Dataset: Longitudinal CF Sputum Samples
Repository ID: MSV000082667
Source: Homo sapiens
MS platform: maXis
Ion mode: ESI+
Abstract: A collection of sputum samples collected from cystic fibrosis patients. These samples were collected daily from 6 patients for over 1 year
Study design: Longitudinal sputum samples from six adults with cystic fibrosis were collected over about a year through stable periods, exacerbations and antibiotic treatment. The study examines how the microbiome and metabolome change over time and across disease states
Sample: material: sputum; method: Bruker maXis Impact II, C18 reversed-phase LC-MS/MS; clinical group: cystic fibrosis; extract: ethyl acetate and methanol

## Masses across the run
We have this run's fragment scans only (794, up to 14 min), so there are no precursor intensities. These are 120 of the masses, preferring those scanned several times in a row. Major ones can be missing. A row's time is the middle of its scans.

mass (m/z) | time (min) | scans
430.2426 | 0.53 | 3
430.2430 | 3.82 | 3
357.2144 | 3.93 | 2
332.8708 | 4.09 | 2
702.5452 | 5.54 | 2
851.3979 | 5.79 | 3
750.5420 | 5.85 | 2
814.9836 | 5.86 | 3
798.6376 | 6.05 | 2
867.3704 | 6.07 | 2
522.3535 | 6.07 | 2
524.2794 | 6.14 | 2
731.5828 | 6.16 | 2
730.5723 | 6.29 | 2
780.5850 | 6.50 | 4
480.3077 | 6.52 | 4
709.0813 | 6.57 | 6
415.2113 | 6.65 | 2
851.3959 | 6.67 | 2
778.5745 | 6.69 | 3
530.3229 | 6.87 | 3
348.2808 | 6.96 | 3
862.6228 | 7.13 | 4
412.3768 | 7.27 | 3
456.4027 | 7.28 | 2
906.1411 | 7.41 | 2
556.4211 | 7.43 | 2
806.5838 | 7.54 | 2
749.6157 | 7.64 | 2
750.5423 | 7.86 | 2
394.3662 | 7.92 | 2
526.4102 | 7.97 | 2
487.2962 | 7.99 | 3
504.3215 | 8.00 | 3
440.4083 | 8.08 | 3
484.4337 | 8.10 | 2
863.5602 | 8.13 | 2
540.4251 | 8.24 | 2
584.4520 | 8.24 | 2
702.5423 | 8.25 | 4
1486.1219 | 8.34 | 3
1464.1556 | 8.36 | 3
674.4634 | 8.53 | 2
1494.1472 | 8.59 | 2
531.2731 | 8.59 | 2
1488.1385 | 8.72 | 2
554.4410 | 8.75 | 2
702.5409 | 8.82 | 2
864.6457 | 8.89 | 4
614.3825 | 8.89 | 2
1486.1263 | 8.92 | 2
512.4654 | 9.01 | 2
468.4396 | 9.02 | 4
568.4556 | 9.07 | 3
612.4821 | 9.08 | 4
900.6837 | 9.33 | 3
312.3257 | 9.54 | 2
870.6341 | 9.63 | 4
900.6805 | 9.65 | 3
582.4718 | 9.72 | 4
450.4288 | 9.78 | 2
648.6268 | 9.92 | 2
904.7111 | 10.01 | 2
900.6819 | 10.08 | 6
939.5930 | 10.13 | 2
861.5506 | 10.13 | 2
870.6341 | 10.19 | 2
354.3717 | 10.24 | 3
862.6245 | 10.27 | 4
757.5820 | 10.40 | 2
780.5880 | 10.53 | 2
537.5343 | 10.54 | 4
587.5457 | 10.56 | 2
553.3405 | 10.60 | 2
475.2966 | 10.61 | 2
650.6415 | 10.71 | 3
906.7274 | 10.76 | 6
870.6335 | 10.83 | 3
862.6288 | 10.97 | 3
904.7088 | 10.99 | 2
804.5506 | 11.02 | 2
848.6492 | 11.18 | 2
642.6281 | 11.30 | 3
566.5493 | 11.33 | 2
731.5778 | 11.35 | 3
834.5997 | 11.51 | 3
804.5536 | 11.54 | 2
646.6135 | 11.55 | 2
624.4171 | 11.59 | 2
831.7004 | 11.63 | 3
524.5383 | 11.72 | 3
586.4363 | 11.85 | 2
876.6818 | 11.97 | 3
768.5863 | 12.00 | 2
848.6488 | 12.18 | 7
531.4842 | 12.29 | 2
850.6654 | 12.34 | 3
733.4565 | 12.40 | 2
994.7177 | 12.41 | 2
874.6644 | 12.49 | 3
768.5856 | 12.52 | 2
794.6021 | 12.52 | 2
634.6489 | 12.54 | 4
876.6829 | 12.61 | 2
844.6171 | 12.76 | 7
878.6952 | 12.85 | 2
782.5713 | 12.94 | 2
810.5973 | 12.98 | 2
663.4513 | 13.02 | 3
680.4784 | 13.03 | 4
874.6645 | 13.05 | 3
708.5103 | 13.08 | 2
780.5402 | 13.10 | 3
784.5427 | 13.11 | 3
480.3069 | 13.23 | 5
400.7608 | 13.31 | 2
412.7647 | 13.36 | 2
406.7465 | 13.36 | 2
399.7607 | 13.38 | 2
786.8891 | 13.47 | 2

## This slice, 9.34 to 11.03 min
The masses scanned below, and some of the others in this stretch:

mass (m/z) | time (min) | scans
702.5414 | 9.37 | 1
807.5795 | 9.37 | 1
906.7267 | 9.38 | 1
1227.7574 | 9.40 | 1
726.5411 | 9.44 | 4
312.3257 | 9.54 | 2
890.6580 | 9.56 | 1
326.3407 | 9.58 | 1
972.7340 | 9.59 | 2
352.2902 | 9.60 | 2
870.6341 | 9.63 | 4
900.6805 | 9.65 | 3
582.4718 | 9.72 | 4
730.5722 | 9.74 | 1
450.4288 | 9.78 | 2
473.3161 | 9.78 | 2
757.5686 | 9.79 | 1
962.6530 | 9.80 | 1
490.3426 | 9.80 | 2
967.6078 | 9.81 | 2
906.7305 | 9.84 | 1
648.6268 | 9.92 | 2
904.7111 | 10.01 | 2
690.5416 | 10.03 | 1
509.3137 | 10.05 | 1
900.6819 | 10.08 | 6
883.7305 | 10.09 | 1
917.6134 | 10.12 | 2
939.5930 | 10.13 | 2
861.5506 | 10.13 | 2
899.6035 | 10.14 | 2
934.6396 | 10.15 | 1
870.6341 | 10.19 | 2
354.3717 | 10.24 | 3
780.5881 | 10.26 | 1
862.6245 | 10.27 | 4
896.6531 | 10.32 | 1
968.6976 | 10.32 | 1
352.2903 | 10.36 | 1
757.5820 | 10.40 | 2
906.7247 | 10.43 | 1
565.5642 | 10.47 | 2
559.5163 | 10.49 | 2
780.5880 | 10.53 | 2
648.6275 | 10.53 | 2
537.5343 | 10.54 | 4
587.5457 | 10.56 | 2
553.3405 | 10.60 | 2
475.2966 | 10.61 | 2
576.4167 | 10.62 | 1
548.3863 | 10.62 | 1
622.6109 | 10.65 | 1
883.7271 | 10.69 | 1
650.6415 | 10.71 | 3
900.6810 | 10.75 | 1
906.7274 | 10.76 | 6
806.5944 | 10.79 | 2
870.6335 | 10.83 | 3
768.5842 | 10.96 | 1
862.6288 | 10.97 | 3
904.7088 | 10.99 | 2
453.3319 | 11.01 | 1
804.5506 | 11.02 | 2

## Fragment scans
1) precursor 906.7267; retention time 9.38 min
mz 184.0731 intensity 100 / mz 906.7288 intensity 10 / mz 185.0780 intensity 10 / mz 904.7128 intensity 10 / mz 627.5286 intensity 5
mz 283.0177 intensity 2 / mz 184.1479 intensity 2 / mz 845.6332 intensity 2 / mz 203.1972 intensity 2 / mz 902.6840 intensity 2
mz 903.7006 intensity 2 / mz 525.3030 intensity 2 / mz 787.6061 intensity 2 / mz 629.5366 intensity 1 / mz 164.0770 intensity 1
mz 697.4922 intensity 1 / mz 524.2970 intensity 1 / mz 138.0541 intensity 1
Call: Ion C54H101NO7P+, likely [M+H]+ of C54H100NO7P; structure open. Class: Glycerophospholipids.

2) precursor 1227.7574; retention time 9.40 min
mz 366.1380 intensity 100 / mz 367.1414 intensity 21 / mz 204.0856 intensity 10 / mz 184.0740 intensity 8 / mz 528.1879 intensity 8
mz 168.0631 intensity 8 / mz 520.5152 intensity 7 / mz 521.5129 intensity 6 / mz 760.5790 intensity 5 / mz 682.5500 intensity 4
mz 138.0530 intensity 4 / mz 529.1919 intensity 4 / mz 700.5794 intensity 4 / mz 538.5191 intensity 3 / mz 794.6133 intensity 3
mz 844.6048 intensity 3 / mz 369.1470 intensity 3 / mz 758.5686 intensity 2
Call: [M+H]+ of C60H110N2O23; a weak lead is CCCCCCCCCCCCCC=CC(O)C(COC1OC(CO)C(OC2OC(CO)C(OC3OC(CO)C(O)C(O)C3NC(C)=O)C(OC3OC(CO)C(O)C(O)C3O)C2O)C(O)C1O)NC(=O)CCCCCCCCCCCCCCC or something close to it.
Fragment ions: m/z 204.0856 C8H14NO5+; m/z 366.1380 C14H24NO10+

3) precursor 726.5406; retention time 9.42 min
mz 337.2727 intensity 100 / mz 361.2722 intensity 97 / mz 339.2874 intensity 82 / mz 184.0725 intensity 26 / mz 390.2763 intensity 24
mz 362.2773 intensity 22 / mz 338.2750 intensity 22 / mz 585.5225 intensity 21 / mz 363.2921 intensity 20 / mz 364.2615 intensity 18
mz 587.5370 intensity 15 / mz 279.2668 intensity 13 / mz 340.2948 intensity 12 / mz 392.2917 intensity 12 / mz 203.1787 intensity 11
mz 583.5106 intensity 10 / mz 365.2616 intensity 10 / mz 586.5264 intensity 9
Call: Ion formula C41H77NO7P+; adduct and structure open. Class: Glycerophospholipids.
Fragment ions: m/z 203.1787 C15H23+; m/z 279.2668 C19H35O+; m/z 337.2727 C21H37O3+; m/z 339.2874 C21H39O3+; m/z 361.2722 C23H37O3+; m/z 583.5106 C39H67O3+; m/z 585.5225 C39H69O3+; m/z 587.5370 C39H71O3+

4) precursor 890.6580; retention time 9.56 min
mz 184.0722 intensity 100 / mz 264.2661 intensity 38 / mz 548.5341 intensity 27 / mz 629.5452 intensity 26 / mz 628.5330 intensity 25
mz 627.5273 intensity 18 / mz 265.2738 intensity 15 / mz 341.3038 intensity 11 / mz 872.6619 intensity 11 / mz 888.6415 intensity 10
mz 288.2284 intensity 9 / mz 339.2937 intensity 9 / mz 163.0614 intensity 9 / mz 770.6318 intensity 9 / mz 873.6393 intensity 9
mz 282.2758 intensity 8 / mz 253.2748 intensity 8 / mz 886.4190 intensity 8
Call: [M+H]+ of PC 44:6, C52H92NO8P (rule-based lipid annotation).
Fragment ions: m/z 264.2661 C18H34N+; m/z 282.2758 C18H36NO+; m/z 341.3038 C21H41O3+; m/z 873.6393 C52H90O8P+ (loss of NH3)

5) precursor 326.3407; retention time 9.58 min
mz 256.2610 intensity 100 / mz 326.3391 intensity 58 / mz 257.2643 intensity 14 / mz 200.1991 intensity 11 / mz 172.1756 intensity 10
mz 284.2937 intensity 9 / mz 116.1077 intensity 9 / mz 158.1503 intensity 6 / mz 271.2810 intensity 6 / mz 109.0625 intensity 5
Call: Ion C21H44NO+, likely [M+H]+ of C21H43NO; structure open. Class: Fatty Acyls.
Fragment ions: m/z 116.1077 C6H14NO+; m/z 200.1991 C12H26NO+; m/z 256.2610 C16H34NO+ (loss of C5H10); m/z 284.2937 C18H38NO+ (loss of C3H6); m/z 326.3391 C21H44NO+ precursor
Structure candidates for C21H43NO [M+H]+, most likely first: amylamine-C16:0, CCCCCCCCCCCCCCCC(=O)NCCCCC (0.16); N-(3-methylbutyl)hexadecanamide, CCCCCCCCCCCCCCCC(=O)NCCC(C)C (0.10); CCCCCCCCCCCCCCCC(=O)NCC(C)CC (in silico) (0.06); not listed (0.68)

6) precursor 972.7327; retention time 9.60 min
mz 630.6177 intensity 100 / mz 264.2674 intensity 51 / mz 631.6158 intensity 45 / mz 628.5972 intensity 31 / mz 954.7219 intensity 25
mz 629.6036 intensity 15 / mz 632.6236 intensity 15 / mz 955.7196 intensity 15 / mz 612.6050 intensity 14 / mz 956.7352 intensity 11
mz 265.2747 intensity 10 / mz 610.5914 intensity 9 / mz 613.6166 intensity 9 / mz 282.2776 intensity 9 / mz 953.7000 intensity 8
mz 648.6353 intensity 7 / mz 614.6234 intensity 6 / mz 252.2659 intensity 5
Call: Ion C54H102NO13+, likely [M+H]+ of C54H101NO13; structure open. Class: Sphingolipids.
Fragment ions: m/z 252.2659 C17H34N+; m/z 264.2674 C18H34N+; m/z 282.2776 C18H36NO+; m/z 610.5914 C42H76NO+; m/z 612.6050 C42H78NO+; m/z 613.6166 C39H81O4+; m/z 614.6234 C42H80NO+; m/z 628.5972 C42H78NO2+; m/z 629.6036 C39H81O5+; m/z 630.6177 C42H80NO2+; m/z 954.7219 C54H100NO12+ (loss of H2O)

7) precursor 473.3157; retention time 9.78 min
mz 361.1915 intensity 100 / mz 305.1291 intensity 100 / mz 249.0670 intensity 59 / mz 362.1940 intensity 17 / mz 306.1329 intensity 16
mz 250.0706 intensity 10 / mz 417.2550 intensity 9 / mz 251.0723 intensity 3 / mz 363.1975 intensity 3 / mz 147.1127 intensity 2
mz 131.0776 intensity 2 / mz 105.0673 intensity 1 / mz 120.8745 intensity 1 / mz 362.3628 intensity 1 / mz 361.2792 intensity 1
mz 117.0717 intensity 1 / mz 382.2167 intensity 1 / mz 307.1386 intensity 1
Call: Ion C29H46O3P+, likely [M+H]+ of C29H45O3P; structure open. Class: Benzene and substituted derivatives.
Fragment ions: m/z 305.1291 C17H22O3P+; m/z 361.1915 C21H30O3P+; m/z 417.2550 C25H38O3P+ (loss of C4H8)
Structure candidates for C29H45O3P [M+H]+, most likely first: CC(C)(C)c1ccc(OP(C)(=O)Oc2ccc(C(C)(C)C)cc2C(C)(C)C)c(C(C)(C)C)c1 (0.25); bis(2,4-ditert-butylphenyl) methyl phosphite, COP(Oc1ccc(C(C)(C)C)cc1C(C)(C)C)Oc1ccc(C(C)(C)C)cc1C(C)(C)C (0.14); Cc1cc(C(C)(C)C)c(OP(O)Oc2ccc(C(C)(C)C)cc2C(C)(C)C)c(C(C)(C)C)c1 (0.11); not listed (0.50)

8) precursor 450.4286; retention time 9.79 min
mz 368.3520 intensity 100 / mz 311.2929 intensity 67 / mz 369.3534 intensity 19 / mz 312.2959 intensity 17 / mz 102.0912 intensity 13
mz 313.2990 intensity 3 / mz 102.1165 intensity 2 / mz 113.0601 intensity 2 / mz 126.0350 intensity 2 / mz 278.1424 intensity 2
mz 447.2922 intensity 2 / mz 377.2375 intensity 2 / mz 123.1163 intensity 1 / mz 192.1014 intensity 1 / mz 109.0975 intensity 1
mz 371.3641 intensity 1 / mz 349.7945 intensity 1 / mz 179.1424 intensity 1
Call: Ion formula C29H56NO2+; adduct and structure open.
Fragment ions: m/z 102.0912 C5H12NO+; m/z 311.2929 C20H39O2+; m/z 368.3520 C23H46NO2+ (loss of C6H10)

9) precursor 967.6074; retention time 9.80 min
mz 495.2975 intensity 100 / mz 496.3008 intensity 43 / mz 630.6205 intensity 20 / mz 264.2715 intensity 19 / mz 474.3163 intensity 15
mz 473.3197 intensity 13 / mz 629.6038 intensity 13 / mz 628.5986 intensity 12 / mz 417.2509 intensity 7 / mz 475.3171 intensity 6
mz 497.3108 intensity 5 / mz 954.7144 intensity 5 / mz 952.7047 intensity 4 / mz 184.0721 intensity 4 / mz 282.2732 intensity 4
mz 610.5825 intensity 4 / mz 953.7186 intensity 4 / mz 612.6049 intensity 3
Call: Appears at about the same time as scan 7, and together they fit one molecule, C29H45O3P, as [M+H]+ there and [2M+Na]+ here. That would make the ion C58H90NaO6P2+.

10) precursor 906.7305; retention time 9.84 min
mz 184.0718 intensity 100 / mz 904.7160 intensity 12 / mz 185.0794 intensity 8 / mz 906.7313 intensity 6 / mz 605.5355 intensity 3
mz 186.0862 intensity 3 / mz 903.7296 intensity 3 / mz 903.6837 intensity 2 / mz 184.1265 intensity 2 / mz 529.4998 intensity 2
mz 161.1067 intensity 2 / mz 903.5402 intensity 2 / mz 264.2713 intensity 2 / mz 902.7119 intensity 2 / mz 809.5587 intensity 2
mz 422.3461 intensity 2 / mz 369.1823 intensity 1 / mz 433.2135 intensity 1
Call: Ion C54H101NO7P+, likely [M+H]+ of C54H100NO7P; structure open. Class: Glycerophospholipids.
Fragment ions: m/z 185.0794 C9H13O4+; m/z 906.7313 C54H101NO7P+ precursor

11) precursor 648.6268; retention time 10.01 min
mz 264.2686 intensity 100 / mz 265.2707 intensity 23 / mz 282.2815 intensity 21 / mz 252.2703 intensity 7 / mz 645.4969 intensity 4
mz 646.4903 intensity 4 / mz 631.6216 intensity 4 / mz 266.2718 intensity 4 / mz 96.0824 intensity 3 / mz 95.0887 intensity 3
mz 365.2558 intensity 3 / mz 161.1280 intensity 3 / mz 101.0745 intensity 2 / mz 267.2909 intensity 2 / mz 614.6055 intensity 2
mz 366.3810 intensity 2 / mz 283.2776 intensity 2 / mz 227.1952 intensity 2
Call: ceramide; Cer 18:1;O2/24:1; C42H81NO3; [M+H]+.
Fragment ions: m/z 264.2686 C18H34N+

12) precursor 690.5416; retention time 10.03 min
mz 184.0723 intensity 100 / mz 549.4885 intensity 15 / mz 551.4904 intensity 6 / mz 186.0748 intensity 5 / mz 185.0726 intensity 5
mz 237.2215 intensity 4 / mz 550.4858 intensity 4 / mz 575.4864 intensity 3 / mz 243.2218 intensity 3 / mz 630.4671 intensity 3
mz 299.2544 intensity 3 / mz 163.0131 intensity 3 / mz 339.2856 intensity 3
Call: ether phosphatidylcholine; PC O-30:1; C38H76NO7P; [M+H]+.
Fragment ions: m/z 237.2215 C16H29O+; m/z 549.4885 C35H65O4+

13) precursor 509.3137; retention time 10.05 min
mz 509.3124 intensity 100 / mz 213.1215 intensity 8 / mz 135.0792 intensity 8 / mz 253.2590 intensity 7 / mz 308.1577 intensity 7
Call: Ion formula probably C30H47NaO3P+. Another ion of the same compound would help confirm this.

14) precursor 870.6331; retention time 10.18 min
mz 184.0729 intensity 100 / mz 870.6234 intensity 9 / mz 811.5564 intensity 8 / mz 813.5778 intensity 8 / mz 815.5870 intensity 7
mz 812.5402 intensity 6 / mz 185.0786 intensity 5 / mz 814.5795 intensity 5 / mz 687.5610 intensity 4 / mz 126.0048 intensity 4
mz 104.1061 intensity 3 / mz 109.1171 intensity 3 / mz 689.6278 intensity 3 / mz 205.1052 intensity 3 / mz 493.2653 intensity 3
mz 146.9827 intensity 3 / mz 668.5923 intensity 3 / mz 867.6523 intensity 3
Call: A weak lead: PC 44:7, C52H90NO8P, [M+H-H2O]+. A better scan would help confirm this.
Fragment ions: m/z 811.5564 C49H80O7P+ (loss of C3H9N); m/z 813.5778 C49H82O7P+ (loss of C3H7N); m/z 814.5795 C48H81NO7P+ (loss of C4H8); m/z 815.5870 C49H84O7P+ (loss of C3H5N)

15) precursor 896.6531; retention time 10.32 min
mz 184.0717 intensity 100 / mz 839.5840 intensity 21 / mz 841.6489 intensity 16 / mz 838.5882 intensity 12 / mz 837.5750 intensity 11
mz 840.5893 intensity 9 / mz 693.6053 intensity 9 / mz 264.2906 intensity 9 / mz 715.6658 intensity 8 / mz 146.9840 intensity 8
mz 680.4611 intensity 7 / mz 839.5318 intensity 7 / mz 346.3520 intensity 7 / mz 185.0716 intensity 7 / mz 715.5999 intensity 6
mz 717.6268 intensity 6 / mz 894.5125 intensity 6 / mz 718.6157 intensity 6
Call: Ion formula probably C52H92NNaO7P+. Another ion of the same compound would help confirm this.
Fragment ions: m/z 146.9840 C4H4O4P+; m/z 837.5750 C49H83NaO7P+ (loss of C3H9N); m/z 839.5840 C49H85NaO7P+ (loss of C3H7N)

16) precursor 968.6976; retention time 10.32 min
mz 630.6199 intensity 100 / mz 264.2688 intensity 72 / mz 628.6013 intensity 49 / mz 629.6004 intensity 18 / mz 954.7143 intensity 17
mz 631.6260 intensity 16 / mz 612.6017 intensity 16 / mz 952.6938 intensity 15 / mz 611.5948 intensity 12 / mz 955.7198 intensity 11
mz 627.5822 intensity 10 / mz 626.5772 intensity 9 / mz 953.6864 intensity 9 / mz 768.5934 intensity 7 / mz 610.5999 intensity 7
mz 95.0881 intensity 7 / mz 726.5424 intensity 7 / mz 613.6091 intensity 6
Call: A weak lead: Hex2Cer 40:1;O2, C52H99NO13, [M+Na]+. Another ion of the same compound would help confirm this.
Fragment ions: m/z 264.2688 C18H34N+; m/z 611.5948 C39H79O4+; m/z 613.6091 C39H81O4+; m/z 626.5772 C40H77NNaO2+; m/z 629.6004 C39H81O5+; m/z 726.5424 C39H77NNaO9+

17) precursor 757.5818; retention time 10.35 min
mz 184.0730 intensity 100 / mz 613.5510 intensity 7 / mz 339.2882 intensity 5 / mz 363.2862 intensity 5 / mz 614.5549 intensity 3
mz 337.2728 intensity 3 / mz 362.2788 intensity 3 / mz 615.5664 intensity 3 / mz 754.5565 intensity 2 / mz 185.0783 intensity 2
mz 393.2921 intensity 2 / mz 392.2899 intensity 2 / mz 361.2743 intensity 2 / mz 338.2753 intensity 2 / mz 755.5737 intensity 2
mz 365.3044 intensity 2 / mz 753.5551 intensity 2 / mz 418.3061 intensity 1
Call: A weak lead: SM 37:3;O3, C42H81N2O7P, [M+H]+.
Fragment ions: m/z 339.2882 C21H39O3+

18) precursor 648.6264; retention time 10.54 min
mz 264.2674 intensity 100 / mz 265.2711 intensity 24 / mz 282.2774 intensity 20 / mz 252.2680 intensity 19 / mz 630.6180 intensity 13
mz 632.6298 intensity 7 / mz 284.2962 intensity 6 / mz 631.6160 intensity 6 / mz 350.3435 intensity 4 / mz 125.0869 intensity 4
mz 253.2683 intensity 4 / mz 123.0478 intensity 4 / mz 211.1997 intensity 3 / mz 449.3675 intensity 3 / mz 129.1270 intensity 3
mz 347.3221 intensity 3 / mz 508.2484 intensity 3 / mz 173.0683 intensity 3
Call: The fragments point to ceramide: Cer 18:1;O2/24:1, C42H81NO3, [M+H]+.
Fragment ions: m/z 252.2680 C17H34N+; m/z 264.2674 C18H34N+; m/z 282.2774 C18H36NO+; m/z 284.2962 C18H38NO+; m/z 630.6180 C42H80NO2+ (loss of H2O)

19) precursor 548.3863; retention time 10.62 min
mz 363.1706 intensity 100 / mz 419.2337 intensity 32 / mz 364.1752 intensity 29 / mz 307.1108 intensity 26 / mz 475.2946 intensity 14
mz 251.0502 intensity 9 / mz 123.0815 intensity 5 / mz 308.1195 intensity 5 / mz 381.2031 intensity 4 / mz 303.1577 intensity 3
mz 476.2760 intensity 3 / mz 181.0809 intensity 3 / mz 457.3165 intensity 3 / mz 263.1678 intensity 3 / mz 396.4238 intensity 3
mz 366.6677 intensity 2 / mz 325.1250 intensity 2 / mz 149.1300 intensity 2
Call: Ion C32H55NO4P+, likely [M+NH4]+ of C32H51O4P; structure open.
Fragment ions: m/z 123.0815 C8H11O+; m/z 307.1108 C16H20O4P+; m/z 363.1706 C20H28O4P+; m/z 419.2337 C24H36O4P+; m/z 475.2946 C28H44O4P+ (loss of C4H11N)
Structure candidates for C32H51O4P [M+NH4]+, most likely first: CCCCOP(=O)(Oc1ccc(C(C)(C)C)cc1C(C)(C)C)Oc1ccc(C(C)(C)C)cc1C(C)(C)C (in silico) (0.13); not listed (0.87)

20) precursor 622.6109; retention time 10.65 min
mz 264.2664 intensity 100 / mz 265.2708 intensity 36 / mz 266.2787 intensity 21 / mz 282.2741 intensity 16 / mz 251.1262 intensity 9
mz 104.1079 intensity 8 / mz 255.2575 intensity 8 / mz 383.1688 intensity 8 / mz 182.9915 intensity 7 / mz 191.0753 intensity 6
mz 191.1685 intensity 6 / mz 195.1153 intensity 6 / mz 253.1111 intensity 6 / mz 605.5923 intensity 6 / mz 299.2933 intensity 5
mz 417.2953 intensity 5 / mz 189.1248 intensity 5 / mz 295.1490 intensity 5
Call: Lipid Cer 40:1;O2 (C40H79NO3, [M+H]+); chains and positions are not fixed.
Fragment ions: m/z 104.1079 C5H14NO+; m/z 264.2664 C18H34N+; m/z 299.2933 C19H39O2+

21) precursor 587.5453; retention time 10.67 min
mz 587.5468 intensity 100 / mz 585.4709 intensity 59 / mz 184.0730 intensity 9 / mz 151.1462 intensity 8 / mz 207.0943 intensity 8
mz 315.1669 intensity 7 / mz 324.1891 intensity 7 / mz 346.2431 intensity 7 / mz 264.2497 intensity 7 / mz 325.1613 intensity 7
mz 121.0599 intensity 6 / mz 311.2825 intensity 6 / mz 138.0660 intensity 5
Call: Ion formula probably C36H72N2NaO2+. Another ion of the same compound would help confirm this.

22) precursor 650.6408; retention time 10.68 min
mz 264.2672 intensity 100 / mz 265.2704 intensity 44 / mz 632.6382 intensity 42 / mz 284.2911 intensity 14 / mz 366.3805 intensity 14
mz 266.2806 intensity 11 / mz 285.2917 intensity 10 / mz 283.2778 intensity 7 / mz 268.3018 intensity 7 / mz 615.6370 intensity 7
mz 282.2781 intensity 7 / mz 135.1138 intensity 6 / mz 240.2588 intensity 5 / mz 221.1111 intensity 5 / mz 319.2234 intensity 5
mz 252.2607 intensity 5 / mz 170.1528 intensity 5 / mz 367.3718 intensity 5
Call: Cer 18:1;O2/24:0, C42H83NO3, [M+H]+; ceramide by its class-specific fragments.
Fragment ions: m/z 170.1528 C10H20NO+; m/z 264.2672 C18H34N+; m/z 282.2781 C18H36NO+; m/z 632.6382 C42H82NO2+ (loss of H2O)

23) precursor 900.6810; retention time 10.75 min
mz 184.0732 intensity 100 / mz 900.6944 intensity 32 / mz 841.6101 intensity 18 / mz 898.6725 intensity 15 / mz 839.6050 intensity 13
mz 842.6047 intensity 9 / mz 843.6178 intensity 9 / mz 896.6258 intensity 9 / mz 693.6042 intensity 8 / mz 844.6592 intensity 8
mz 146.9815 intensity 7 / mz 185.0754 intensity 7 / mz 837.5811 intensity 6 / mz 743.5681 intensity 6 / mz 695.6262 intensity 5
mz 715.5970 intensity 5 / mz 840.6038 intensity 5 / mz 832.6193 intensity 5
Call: A weak lead: PC O-46:8, C54H94NO7P, [M+H]+.
Fragment ions: m/z 743.5681 C46H80O5P+; m/z 832.6193 C49H87NO7P+ (loss of C5H8); m/z 841.6101 C51H86O7P+ (loss of C3H9N); m/z 842.6047 C50H85NO7P+ (loss of C4H10); m/z 843.6178 C51H88O7P+ (loss of C3H7N); m/z 844.6592 C51H91NO6P+ (loss of C3H4O)

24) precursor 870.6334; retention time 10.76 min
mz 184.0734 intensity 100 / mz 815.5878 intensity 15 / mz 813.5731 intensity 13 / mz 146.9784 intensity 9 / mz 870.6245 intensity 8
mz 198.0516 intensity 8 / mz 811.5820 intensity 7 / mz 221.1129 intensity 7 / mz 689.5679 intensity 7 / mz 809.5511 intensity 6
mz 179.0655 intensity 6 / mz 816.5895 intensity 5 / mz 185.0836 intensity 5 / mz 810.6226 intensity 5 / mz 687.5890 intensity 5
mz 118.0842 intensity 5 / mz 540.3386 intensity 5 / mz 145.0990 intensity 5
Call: Ion formula probably C52H89NO7P+. A better scan would help confirm this.
Fragment ions: m/z 198.0516 C5H13NO5P+; m/z 540.3386 C29H51NO6P+; m/z 813.5731 C49H82O7P+ (loss of C3H7N); m/z 815.5878 C49H84O7P+ (loss of C3H5N); m/z 870.6245 C52H89NO7P+ precursor

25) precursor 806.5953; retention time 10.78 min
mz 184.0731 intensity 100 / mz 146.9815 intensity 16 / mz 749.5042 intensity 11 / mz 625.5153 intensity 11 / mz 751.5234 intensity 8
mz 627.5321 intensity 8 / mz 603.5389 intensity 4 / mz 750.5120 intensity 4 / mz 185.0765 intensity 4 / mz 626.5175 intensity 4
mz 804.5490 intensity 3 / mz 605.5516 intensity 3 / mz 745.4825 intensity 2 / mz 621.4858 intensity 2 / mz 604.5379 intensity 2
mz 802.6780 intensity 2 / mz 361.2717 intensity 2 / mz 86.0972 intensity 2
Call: Ion formula probably C45H86NNaO7P+. Another ion of the same compound would help confirm this.
Fragment ions: m/z 146.9815 C2H5NaO4P+

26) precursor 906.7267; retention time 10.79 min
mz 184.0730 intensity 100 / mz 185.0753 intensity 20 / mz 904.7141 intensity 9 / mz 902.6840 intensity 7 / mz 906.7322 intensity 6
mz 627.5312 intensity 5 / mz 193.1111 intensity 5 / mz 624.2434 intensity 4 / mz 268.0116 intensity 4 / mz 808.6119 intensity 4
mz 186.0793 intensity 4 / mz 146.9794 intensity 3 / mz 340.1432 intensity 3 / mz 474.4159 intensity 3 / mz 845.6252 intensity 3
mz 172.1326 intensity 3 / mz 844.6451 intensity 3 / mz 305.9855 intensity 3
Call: Ion C54H101NO7P+, likely [M+H]+ of C54H100NO7P; structure open. Class: Glycerophospholipids.
Fragment ions: m/z 627.5312 C41H71O4+; m/z 906.7322 C54H101NO7P+ precursor

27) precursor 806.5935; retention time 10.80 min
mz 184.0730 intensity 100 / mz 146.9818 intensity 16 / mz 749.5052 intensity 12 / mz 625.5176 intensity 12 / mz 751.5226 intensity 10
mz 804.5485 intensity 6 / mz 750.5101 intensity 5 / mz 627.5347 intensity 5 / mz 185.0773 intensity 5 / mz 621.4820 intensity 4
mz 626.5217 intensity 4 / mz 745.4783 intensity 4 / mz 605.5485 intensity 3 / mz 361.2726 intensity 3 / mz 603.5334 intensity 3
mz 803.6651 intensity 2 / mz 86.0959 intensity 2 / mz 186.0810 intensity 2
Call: Ion formula probably C45H86NNaO7P+. Another ion of the same compound would help confirm this.
Fragment ions: m/z 146.9818 C2H5NaO4P+; m/z 621.4820 C34H70O7P+

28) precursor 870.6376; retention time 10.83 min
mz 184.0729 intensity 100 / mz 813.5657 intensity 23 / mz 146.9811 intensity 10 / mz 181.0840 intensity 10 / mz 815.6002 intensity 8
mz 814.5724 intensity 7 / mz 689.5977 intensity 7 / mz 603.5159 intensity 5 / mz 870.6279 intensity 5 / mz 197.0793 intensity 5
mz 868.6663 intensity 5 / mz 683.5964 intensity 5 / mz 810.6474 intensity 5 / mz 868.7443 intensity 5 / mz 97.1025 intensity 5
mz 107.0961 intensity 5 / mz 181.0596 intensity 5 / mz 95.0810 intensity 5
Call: Ion formula probably C52H89NO7P+. A better scan would help confirm this.
Fragment ions: m/z 181.0840 C10H13O3+; m/z 197.0793 C10H13O4+; m/z 683.5964 C45H79O4+; m/z 814.5724 C48H81NO7P+ (loss of C4H8); m/z 870.6279 C52H89NO7P+ precursor

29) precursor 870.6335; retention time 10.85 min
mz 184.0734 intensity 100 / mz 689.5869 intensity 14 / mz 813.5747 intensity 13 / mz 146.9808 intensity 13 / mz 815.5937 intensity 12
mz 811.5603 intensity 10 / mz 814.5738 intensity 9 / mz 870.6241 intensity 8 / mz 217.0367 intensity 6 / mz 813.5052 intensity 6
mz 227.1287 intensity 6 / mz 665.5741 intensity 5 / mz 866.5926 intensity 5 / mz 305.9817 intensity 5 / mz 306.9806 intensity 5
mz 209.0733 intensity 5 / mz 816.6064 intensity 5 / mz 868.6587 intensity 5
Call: Ion formula probably C52H89NO7P+. A better scan would help confirm this.
Fragment ions: m/z 227.1287 C12H19O4+; m/z 811.5603 C49H80O7P+ (loss of C3H9N); m/z 813.5747 C49H82O7P+ (loss of C3H7N); m/z 814.5738 C48H81NO7P+ (loss of C4H8); m/z 815.5937 C49H84O7P+ (loss of C3H5N); m/z 816.6064 C52H83NO4P+ (loss of 3 H2O)

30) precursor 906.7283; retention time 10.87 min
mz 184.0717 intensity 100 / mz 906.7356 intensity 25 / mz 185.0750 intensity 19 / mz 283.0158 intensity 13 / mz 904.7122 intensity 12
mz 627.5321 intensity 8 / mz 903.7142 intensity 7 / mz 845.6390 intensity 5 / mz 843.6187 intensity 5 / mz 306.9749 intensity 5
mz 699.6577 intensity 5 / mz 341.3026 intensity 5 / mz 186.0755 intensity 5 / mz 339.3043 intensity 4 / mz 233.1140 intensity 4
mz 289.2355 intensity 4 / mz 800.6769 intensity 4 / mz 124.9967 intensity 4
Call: Ion C54H101NO7P+, likely [M+H]+ of C54H100NO7P; structure open. Class: Glycerophospholipids.
Fragment ions: m/z 289.2355 C16H33O4+; m/z 339.3043 C25H39+; m/z 341.3026 C21H41O3+; m/z 627.5321 C41H71O4+; m/z 906.7356 C54H101NO7P+ precursor

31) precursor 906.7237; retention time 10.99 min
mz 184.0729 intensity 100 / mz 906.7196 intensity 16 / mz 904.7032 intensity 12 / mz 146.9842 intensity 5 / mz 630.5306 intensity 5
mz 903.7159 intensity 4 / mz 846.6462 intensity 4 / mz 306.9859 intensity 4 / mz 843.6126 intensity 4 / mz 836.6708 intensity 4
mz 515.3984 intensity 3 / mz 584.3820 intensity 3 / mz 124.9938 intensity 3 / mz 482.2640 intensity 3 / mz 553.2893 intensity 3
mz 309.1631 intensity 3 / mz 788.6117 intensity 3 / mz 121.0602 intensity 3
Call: Ion C54H101NO7P+, likely [M+H]+ of C54H100NO7P; structure open. A better scan would help confirm this.
Fragment ions: m/z 146.9842 C4H4O4P+; m/z 906.7196 C54H101NO7P+ precursor

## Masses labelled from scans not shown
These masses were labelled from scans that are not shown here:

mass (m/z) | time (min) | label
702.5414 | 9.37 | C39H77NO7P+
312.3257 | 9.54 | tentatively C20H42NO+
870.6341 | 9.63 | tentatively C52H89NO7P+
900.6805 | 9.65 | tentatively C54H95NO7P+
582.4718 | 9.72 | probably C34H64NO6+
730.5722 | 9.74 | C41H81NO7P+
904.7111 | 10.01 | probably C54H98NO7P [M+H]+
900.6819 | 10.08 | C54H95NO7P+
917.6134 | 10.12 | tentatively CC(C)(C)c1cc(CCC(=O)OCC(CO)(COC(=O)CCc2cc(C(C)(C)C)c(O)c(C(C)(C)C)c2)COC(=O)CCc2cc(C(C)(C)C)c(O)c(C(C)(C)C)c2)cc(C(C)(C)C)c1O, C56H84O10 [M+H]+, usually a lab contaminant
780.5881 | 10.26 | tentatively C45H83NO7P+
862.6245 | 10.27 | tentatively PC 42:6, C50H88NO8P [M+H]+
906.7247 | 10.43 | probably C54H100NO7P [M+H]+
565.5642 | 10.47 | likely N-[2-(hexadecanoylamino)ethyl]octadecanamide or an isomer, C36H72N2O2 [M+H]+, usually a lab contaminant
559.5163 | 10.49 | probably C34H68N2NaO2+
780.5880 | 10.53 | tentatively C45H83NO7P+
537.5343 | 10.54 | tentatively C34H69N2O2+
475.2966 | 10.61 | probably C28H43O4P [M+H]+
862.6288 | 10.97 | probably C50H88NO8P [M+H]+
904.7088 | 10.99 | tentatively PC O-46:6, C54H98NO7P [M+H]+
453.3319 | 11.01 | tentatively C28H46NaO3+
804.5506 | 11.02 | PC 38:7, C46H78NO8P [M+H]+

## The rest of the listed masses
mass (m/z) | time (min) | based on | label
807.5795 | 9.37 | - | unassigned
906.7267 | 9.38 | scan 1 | probably C54H100NO7P [M+H]+
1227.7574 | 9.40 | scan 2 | tentatively CCCCCCCCCCCCCC=CC(O)C(COC1OC(CO)C(OC2OC(CO)C(OC3OC(CO)C(O)C(O)C3NC(C)=O)C(OC3OC(CO)C(O)C(O)C3O)C2O)C(O)C1O)NC(=O)CCCCCCCCCCCCCCC or an isomer, C60H110N2O23 [M+H]+
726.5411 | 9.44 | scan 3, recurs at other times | C41H77NO7P+ (perhaps background, or a peak's tail)
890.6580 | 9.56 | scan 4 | PC 44:6, C52H92NO8P [M+H]+
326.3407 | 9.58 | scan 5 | probably C21H43NO [M+H]+
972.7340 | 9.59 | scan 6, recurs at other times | probably C54H101NO13 [M+H]+ (perhaps background, or a peak's tail)
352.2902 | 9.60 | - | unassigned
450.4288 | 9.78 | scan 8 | C29H56NO2+
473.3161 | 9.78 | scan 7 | probably C29H45O3P [M+H]+
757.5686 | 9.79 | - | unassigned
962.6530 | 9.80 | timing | probably [2M+NH4]+ of the molecule that gives 473.3161 (C29H45O3P)
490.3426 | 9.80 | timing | probably [M+NH4]+ of the molecule that gives 473.3161 (C29H45O3P)
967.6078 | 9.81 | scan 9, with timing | probably [2M+Na]+ of the molecule that gives 473.3161 (C29H45O3P)
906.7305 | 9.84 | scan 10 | probably C54H100NO7P [M+H]+
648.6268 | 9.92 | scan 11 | Cer 18:1;O2/24:1, C42H81NO3 [M+H]+
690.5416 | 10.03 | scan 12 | PC O-30:1, C38H76NO7P [M+H]+
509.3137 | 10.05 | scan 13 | tentatively C30H47NaO3P+
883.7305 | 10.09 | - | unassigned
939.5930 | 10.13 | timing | probably [M+Na]+ of the molecule that gives 917.6134 (C56H84O10), usually a lab contaminant
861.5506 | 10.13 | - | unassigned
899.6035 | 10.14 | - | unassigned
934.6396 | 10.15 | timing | probably [M+NH4]+ of the molecule that gives 917.6134 (C56H84O10), usually a lab contaminant
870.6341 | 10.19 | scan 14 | tentatively PC 44:7, C52H90NO8P [M+H-H2O]+
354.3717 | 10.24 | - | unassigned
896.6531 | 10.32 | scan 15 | tentatively C52H92NNaO7P+
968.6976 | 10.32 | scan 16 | tentatively Hex2Cer 40:1;O2, C52H99NO13 [M+Na]+
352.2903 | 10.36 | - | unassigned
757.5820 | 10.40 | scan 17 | tentatively SM 37:3;O3, C42H81N2O7P [M+H]+
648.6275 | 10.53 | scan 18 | Cer 18:1;O2/24:1, C42H81NO3 [M+H]+
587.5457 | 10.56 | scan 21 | tentatively C36H72N2NaO2+
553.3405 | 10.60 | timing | probably [M+Na]+ of the molecule that gives 548.3863 (C32H51O4P)
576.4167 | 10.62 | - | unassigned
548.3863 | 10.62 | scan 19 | probably C32H51O4P [M+NH4]+
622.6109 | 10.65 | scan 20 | Cer 40:1;O2, C40H79NO3 [M+H]+
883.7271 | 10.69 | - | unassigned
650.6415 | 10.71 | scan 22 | Cer 18:1;O2/24:0, C42H83NO3 [M+H]+
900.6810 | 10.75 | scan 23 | tentatively PC O-46:8, C54H94NO7P [M+H]+
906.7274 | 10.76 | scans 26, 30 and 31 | probably C54H100NO7P [M+H]+
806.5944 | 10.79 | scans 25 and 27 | tentatively C45H86NNaO7P+
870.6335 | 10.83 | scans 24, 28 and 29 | tentatively C52H89NO7P+
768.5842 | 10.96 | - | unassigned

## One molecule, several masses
- At 9.78 min, 4 masses probably come from one molecule, C29H45O3P: 473.3161 [M+H]+, 490.3426 [M+NH4]+, 967.6078 [2M+Na]+ and 962.6530 [2M+NH4]+.
- At 10.12 min, 3 masses probably come from one molecule, tentatively CC(C)(C)c1cc(CCC(=O)OCC(CO)(COC(=O)CCc2cc(C(C)(C)C)c(O)c(C(C)(C)C)c2)COC(=O)CCc2cc(C(C)(C)C)c(O)c(C(C)(C)C)c2)cc(C(C)(C)C)c1O (C56H84O10), usually a lab contaminant: 917.6134 [M+H]+, 939.5930 [M+Na]+ and 934.6396 [M+NH4]+.
- At 10.62 min, 2 masses probably come from one molecule, C32H51O4P: 548.3863 [M+NH4]+ and 553.3405 [M+Na]+.